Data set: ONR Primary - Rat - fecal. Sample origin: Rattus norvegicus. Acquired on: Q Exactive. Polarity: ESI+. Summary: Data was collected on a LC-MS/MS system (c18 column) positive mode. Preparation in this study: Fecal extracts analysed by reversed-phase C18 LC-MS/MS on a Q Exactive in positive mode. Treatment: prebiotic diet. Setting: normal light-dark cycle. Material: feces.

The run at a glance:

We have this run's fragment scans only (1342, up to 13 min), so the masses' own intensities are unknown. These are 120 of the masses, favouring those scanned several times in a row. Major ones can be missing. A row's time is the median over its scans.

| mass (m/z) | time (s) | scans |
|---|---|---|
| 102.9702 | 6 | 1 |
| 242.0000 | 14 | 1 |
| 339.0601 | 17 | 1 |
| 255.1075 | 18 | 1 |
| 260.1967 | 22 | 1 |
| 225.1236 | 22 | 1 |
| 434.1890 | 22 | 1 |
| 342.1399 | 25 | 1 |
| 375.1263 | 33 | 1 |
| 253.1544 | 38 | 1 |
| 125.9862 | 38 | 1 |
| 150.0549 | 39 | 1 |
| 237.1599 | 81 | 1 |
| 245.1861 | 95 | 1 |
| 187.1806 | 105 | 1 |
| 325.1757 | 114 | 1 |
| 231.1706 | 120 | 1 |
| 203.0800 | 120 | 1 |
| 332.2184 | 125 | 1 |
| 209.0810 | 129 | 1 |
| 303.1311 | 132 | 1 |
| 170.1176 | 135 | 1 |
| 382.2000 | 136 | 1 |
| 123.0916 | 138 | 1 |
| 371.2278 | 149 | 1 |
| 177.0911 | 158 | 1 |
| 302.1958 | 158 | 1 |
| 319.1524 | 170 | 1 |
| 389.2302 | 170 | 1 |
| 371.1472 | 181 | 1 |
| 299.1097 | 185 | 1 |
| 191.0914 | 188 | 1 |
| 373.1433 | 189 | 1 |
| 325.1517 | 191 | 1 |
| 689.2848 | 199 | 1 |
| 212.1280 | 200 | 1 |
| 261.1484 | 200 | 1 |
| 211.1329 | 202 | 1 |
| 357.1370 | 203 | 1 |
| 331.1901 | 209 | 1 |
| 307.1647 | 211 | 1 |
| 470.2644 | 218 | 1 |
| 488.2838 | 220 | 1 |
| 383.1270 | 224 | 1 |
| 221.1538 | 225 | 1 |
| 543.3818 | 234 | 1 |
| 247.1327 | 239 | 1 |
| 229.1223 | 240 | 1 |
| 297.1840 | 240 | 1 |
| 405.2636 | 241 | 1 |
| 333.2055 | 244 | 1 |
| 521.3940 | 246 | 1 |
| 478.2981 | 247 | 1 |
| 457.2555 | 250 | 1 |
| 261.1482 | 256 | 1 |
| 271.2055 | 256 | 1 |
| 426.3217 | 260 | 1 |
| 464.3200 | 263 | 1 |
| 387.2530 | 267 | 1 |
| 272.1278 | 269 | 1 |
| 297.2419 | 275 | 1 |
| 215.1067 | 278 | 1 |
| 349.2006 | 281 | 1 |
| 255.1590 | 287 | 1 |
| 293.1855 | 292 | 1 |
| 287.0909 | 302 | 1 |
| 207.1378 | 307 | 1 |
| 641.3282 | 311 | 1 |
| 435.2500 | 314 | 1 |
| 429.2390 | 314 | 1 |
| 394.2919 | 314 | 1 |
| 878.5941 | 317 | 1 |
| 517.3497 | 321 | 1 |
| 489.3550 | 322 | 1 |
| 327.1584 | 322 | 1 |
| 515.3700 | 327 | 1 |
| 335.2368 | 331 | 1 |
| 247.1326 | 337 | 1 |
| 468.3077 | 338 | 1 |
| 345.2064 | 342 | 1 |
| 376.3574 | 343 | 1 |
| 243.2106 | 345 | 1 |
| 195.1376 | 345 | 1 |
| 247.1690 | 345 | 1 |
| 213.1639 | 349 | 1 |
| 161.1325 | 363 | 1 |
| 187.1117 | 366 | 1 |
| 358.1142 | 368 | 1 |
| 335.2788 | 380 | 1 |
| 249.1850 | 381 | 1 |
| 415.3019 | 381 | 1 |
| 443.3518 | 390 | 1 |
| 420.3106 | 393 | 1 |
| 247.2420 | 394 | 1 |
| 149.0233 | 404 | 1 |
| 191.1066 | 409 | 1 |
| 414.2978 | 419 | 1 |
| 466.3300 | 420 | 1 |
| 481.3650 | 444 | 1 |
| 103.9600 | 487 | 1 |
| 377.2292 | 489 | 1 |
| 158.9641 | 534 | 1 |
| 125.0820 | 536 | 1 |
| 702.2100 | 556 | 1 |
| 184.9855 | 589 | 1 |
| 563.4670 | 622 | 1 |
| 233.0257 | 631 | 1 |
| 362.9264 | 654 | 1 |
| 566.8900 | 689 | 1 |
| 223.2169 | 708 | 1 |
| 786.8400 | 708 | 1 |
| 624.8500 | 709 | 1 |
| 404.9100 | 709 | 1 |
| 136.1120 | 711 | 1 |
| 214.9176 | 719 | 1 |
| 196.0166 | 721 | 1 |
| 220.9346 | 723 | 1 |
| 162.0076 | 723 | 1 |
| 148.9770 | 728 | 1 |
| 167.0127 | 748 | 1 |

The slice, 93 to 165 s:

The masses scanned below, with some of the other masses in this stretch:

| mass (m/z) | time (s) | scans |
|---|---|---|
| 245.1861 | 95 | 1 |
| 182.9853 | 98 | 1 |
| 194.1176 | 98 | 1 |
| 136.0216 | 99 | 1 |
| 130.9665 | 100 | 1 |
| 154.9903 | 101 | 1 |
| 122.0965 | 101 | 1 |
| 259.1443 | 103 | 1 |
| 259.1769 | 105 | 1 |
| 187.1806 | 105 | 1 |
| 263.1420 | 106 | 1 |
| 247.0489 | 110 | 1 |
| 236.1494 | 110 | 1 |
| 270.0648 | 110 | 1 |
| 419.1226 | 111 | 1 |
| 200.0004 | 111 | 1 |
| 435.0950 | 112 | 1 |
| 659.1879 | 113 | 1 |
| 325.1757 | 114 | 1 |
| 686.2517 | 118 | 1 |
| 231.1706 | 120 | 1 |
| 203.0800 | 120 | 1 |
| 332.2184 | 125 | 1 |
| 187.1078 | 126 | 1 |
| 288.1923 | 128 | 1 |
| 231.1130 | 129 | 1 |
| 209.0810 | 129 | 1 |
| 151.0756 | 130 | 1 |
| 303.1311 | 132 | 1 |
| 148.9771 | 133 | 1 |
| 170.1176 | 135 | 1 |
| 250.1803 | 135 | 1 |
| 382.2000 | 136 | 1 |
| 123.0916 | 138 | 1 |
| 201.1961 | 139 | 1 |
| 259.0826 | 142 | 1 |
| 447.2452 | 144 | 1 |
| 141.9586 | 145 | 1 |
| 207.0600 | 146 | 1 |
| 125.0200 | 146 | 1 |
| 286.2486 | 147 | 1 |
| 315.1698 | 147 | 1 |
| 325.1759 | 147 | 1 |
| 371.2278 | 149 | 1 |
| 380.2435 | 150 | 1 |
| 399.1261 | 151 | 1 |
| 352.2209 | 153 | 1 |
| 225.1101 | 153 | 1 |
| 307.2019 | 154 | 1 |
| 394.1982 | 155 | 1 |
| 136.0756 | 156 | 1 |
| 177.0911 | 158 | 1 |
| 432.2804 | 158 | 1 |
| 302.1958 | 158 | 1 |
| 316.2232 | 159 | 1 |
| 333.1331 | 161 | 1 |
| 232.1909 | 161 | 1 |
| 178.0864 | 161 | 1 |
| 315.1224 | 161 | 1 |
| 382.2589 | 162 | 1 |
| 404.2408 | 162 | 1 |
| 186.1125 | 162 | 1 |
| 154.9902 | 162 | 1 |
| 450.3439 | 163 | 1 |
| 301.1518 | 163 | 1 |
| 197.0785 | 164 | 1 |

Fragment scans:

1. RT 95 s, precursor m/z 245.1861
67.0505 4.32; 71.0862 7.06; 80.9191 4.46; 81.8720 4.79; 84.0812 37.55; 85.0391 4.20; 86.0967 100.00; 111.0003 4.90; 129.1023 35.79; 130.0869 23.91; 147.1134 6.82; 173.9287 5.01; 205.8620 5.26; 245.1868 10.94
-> [M+H]+ of C12H24N2O3; a weak lead is Leucylleucine, CC(C)CC(N)C(=O)NC(CC(C)C)C(=O)O or something close to it. Confidence 0.67. Likely class: Carboxylic acids and derivatives.
Candidates for C12H24N2O3 [M+H]+, with the chance of each:
- Leucylleucine, CC(C)CC(N)C(=O)NC(CC(C)C)C(=O)O, p=0.10
- Isoleucylisoleucine, CCC(C)C(N)C(=O)NC(C(=O)O)C(C)CC, p=0.06
- H-Leu-Ile-OH, CCC(C)C(NC(=O)C(N)CC(C)C)C(=O)O, p=0.06
- H-Ile-Leu-OH, CCC(C)C(N)C(=O)NC(CC(C)C)C(=O)O, p=0.03
- none of these, p=0.75
Peak formulas, by exact mass:
- 71.0862 C5H11+
- 84.0812 C5H10N+
- 85.0391 C3H5N2O+
- 86.0967 C5H12N+
- 129.1023 C6H13N2O+
- 130.0869 C6H12NO2+
- 147.1134 C6H15N2O2+
- 245.1868 precursor

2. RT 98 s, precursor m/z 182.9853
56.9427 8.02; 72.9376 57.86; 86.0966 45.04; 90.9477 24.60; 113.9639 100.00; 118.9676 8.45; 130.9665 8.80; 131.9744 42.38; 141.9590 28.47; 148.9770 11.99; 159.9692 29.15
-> Likely inorganic or metal-containing ion. Confidence 0.80.

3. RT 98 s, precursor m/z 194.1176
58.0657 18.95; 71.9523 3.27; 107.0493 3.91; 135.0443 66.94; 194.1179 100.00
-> [M]+ of C11H16NO2; a weak lead is (4-carboxyphenyl)methyl-trimethylazanium, C[N+](C)(C)Cc1ccc(C(=O)O)cc1 or something close to it. Confidence 0.52.
Candidates for C11H16NO2 [M]+, with the chance of each:
- (4-carboxyphenyl)methyl-trimethylazanium, C[N+](C)(C)Cc1ccc(C(=O)O)cc1, p=0.48
- (3-carboxyphenyl)methyl-trimethylazanium, C[N+](C)(C)Cc1cccc(C(=O)O)c1, p=0.06
- none of these, p=0.46
Peak formulas, by exact mass:
- 58.0657 C3H8N+
- 107.0493 C7H7O+
- 135.0443 C8H7O2+
- 194.1179 precursor

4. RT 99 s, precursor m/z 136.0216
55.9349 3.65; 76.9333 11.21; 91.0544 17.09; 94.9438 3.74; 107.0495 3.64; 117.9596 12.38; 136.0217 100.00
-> Likely inorganic or metal-containing ion. This scan alone may not settle the call. Confidence 0.78.

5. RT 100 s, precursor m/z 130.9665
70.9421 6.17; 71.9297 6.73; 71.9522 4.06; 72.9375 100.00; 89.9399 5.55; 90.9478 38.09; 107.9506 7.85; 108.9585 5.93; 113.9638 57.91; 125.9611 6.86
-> Likely inorganic or metal-containing ion. Confidence 0.80.

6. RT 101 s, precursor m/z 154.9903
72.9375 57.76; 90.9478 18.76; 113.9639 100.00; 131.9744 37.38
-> Likely inorganic or metal-containing ion. Confidence 0.80.

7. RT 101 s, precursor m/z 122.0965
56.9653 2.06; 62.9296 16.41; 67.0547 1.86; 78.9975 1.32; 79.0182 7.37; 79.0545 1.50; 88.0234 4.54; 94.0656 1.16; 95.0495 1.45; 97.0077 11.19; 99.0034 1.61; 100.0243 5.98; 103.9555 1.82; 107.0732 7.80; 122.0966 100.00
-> Best ion formula, uncertain: C8H12N+.

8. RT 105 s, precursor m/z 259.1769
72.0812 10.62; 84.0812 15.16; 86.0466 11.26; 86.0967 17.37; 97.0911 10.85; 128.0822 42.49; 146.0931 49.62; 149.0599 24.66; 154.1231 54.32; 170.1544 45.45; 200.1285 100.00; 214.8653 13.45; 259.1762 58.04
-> C11H23N4O3+; most likely C11H22N4O3 as [M+H]+. No structure assigned. Confidence 0.93.
Peak formulas, by exact mass:
- 72.0812 C4H10N+
- 84.0812 C5H10N+
- 86.0967 C5H12N+
- 128.0822 C5H10N3O+
- 146.0931 C5H12N3O2+
- 154.1231 C9H16NO+
- 170.1544 C10H20NO+
- 200.1285 C10H18NO3+
- 259.1762 precursor

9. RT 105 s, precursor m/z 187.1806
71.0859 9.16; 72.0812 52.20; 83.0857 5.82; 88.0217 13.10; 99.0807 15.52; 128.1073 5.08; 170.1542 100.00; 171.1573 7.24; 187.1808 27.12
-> putrescine-C6:0, C10H22N2O, [M+H]+, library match (level 2). SMILES CCCCCC(=O)NCCCCN.
Peak formulas, by exact mass:
- 71.0859 C5H11+ (piece *CCCCC)
- 72.0812 C4H10N+ (piece *CCCCN)
- 83.0857 C6H11+
- 99.0807 C6H11O+ (piece *C(=O)CCCCC)
- 128.1073 C7H14NO+ (piece *CNC(=O)CCCCC)
- 170.1542 C10H20NO+
- 187.1808 precursor

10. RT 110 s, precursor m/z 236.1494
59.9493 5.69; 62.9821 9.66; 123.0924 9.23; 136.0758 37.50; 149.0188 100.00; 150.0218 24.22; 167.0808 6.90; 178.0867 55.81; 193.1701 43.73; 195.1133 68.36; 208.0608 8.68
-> Low-mass fragments fit 123.0924 C7H11N2+. Formula: undetermined. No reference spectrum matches.

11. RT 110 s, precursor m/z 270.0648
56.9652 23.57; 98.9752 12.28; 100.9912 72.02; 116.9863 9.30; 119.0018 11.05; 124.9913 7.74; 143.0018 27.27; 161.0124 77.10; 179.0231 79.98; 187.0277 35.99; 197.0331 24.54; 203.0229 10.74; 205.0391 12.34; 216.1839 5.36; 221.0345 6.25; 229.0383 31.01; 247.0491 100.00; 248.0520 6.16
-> Reads as calcium adduct ion (CaC10H16NO5+). Confidence 0.91.

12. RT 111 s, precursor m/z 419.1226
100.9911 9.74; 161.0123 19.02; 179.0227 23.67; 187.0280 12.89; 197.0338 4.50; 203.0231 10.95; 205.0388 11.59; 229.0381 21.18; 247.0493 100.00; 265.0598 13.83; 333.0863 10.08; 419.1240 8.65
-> Likely metal adduct ion. Confidence 0.65.

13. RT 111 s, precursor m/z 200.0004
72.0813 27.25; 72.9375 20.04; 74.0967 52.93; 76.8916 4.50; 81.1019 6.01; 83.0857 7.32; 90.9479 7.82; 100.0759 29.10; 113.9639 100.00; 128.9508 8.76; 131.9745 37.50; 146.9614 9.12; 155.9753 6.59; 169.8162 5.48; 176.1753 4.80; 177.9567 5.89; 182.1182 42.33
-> Formula: undetermined. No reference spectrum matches.

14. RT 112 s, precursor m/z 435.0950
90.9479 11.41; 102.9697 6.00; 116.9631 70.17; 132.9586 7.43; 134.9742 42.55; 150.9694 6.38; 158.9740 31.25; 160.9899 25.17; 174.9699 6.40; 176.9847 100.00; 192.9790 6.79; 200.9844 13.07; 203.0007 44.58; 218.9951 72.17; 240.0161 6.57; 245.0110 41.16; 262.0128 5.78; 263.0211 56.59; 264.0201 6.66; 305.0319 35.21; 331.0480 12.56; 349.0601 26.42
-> Likely metal adduct ion. Confidence 0.53.

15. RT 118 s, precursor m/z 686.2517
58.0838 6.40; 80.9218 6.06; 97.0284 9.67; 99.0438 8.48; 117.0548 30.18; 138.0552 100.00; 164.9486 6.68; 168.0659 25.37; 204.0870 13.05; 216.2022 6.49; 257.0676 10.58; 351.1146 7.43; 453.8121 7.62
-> Best ion formula, uncertain: C27H44NO19+. Confidence 0.67.
Peak formulas, by exact mass:
- 97.0284 C5H5O2+
- 99.0438 C5H7O2+
- 117.0548 C5H9O3+
- 138.0552 C7H8NO2+
- 168.0659 C8H10NO3+
- 204.0870 C8H14NO5+
- 257.0676 C14H11NO4+•
- 351.1146 C10H23O13+

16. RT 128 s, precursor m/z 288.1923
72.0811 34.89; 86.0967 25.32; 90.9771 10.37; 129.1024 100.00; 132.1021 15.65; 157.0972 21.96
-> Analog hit: ValylIsoleucine | CCC(C)C(NC(=O)C(N)C(C)C)C(=O)O | [M+H]+ | delta +57.0215 | +C2H3NO. Formula C13H25N3O4, [M+H]+. The formula is firmer than the structure.
Peak formulas, by exact mass:
- 72.0811 C4H10N+
- 86.0967 C5H12N+
- 129.1024 C6H13N2O+
- 132.1021 C6H14NO2+

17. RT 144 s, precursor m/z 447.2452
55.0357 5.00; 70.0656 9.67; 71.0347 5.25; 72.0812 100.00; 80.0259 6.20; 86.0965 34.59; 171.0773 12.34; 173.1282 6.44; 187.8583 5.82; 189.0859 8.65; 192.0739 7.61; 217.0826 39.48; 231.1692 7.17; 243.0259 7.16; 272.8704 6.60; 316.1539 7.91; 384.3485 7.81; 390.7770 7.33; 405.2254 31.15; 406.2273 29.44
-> C19H35N4O8+; most likely C19H34N4O8 as [M+H]+. No structure assigned. Confidence 0.93.
Peak formulas, by exact mass:
- 70.0656 C4H8N+
- 72.0812 C4H10N+
- 86.0965 C5H12N+
- 171.0773 C7H11N2O3+
- 173.1282 C8H17N2O2+
- 217.0826 C8H13N2O5+
- 243.0259 C8H7N2O7+
- 316.1539 C18H22NO4+

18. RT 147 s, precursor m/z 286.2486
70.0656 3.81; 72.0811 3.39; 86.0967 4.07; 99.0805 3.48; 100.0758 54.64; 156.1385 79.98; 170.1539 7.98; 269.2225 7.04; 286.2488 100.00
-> C15H32N3O2+; most likely C15H31N3O2 as [M+H]+. No structure assigned. Confidence 0.91.
Candidates for C15H31N3O2 [M+H]+, with the chance of each:
- CCCCCC(=O)NCCCCNCCCNC(C)=O (in silico), p=0.09
- CC(=O)NCCCCNCCCNC(=O)C(C)C(C)C (in silico), p=0.04
- CCCCCC(=O)NCCCNCCCCNC(C)=O (in silico), p=0.04
- CC(=O)NCCCNCCCCNC(=O)C(C)C(C)C (in silico), p=0.03
- none of these, p=0.80
Peak formulas, by exact mass:
- 70.0656 C4H8N+
- 72.0811 C4H10N+
- 86.0967 C5H12N+
- 99.0805 C6H11O+
- 100.0758 C5H10NO+
- 156.1385 C9H18NO+
- 170.1539 C10H20NO+
- 269.2225 C15H29N2O2+
- 286.2488 precursor

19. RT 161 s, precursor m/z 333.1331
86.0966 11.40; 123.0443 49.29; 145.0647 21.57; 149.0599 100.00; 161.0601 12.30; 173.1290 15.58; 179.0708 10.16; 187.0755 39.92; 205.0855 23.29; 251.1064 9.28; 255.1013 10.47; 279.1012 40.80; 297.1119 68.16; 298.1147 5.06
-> Neutral losses: 2 H2O to 297.1119, 3 H2O to 279.1012, C6H10O4 to 187.0755. Low-mass fragments fit 173.1290 C8H17N2O2+, 123.0443 C7H7O2+, 86.0966 C5H12N+. Formula: undetermined. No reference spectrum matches.

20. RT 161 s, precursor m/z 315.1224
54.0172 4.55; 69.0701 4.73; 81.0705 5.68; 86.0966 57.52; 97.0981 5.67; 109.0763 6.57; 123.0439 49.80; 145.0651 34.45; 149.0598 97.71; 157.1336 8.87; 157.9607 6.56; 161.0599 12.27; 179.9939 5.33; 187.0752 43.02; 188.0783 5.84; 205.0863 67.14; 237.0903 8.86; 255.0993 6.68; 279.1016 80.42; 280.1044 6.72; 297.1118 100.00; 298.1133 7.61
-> Neutral losses: H2O to 297.1118, 2 H2O to 279.1016. Low-mass fragments fit 157.1336 C8H17N2O+, 123.0439 C7H7O2+, 109.0763 C6H9N2+, 86.0966 C5H12N+, 81.0705 C6H9+. Formula: undetermined. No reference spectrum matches.

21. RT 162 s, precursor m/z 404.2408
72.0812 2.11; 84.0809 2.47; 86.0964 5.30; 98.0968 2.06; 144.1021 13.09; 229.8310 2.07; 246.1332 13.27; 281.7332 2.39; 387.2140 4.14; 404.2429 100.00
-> C21H35NNaO5+; most likely C21H35NO5 as [M+Na]+. No structure assigned. This ion alone may not settle the call. Confidence 0.92.
Peak formulas, by exact mass:
- 72.0812 C4H10N+
- 84.0809 C5H10N+
- 86.0964 C5H12N+
- 98.0968 C6H12N+
- 144.1021 C7H14NO2+
- 246.1332 C11H20NO5+
- 387.2140 C21H32NaO5+
- 404.2429 precursor

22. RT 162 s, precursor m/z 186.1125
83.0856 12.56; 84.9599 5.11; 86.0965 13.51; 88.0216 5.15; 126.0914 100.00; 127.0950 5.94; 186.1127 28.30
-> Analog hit: Levetiracetam acid | CCC(C(=O)O)N1CCCC1=O | [M+H]+ | delta +14.0157 | +CH2. That gives C9H15NO3 ([M+H]+). The scaffold is a hypothesis.
Peak formulas, by exact mass:
- 126.0914 C7H12NO+
- 186.1127 precursor

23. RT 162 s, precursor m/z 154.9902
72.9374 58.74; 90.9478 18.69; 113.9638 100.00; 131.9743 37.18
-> Likely inorganic or metal-containing ion. Confidence 0.80.

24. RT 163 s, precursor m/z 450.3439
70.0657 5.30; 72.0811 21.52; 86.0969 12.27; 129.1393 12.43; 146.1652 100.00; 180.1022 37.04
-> Ranked ion formulas (unconfirmed): C24H44N5O3+ 0.54. Top candidate: [M+H]+ of C24H43N5O3. Under C24H44N5O3+: peaks explained: 180.1022 C10H14NO2+, 146.1652 C7H20N3+, 129.1393 C7H17N2+, 86.0969 C5H12N+, 72.0811 C4H10N+, 70.0657 C4H8N+. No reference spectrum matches.

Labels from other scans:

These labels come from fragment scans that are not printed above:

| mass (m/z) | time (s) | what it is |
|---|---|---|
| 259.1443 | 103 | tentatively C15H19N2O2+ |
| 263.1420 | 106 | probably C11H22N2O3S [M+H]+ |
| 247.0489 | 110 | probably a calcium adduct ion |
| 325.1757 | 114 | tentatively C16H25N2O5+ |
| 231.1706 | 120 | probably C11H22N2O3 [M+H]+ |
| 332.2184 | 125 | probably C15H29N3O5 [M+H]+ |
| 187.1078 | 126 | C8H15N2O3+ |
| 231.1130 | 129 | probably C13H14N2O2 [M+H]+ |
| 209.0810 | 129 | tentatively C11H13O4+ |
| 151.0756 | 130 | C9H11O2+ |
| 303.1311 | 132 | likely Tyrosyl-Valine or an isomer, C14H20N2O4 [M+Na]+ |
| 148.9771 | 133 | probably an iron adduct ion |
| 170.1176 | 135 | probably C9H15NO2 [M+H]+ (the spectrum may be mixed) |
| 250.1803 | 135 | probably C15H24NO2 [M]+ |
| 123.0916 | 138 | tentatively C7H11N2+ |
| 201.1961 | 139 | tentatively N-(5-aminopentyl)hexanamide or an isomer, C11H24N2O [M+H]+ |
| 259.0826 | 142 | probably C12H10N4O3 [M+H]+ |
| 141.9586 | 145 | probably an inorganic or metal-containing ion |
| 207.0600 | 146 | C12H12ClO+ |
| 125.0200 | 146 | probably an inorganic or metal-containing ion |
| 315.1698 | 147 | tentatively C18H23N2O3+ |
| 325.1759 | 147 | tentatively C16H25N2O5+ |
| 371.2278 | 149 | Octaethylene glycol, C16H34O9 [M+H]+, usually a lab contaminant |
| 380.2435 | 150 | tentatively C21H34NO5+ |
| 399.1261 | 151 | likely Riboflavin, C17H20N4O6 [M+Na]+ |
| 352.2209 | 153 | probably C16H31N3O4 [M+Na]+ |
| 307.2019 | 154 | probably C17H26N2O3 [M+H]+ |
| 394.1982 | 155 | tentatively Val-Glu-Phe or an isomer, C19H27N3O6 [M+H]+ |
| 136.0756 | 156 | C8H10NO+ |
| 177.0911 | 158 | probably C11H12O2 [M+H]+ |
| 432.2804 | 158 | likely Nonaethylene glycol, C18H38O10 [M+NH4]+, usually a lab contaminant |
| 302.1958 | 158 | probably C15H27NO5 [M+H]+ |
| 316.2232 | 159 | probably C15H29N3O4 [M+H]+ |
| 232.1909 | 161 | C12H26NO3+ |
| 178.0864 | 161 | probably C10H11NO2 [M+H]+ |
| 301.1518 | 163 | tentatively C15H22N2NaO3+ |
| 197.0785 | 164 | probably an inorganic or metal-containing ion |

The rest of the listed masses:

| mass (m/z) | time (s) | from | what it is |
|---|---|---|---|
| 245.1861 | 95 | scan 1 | tentatively Leucylleucine or an isomer, C12H24N2O3 [M+H]+ |
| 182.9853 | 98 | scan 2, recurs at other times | probably an inorganic or metal-containing ion (perhaps background, or a peak's tail) |
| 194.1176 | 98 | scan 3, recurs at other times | tentatively (4-carboxyphenyl)methyl-trimethylazanium or an isomer, C11H16NO2 [M]+, usually a lab contaminant (perhaps background, or a peak's tail) |
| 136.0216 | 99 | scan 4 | probably an inorganic or metal-containing ion |
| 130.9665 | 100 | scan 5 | probably an inorganic or metal-containing ion |
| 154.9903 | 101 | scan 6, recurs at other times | probably an inorganic or metal-containing ion (perhaps background, or a peak's tail) |
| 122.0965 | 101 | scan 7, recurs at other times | tentatively C8H12N+ (perhaps background, or a peak's tail) |
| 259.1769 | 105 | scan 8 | probably C11H22N4O3 [M+H]+ |
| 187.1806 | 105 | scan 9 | putatively putrescine-C6:0, C10H22N2O [M+H]+ |
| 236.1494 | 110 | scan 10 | unassigned |
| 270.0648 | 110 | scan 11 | probably a calcium adduct ion |
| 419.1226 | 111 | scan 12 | probably a metal adduct ion |
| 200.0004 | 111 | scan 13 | unassigned |
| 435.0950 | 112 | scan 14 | probably a metal adduct ion |
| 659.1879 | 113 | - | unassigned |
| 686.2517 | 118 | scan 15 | tentatively C27H44NO19+ |
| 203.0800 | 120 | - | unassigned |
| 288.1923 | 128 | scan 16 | probably C13H25N3O4 [M+H]+ |
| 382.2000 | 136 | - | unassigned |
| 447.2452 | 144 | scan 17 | probably C19H34N4O8 [M+H]+ |
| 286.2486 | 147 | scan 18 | probably C15H31N3O2 [M+H]+ |
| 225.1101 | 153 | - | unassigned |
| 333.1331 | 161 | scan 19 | unassigned |
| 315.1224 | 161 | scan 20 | unassigned |
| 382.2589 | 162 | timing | probably [M+H]+ of the molecule that gives 404.2408 (C21H35NO5) |
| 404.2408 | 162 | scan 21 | probably C21H35NO5 [M+Na]+ |
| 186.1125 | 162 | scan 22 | probably C9H15NO3 [M+H]+ |
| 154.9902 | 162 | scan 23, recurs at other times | probably an inorganic or metal-containing ion (perhaps background, or a peak's tail) |
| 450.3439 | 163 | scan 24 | unassigned |

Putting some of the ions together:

- At 162 s, 2 masses probably come from one molecule, C21H35NO5: 404.2408 [M+Na]+ and 382.2589 [M+H]+.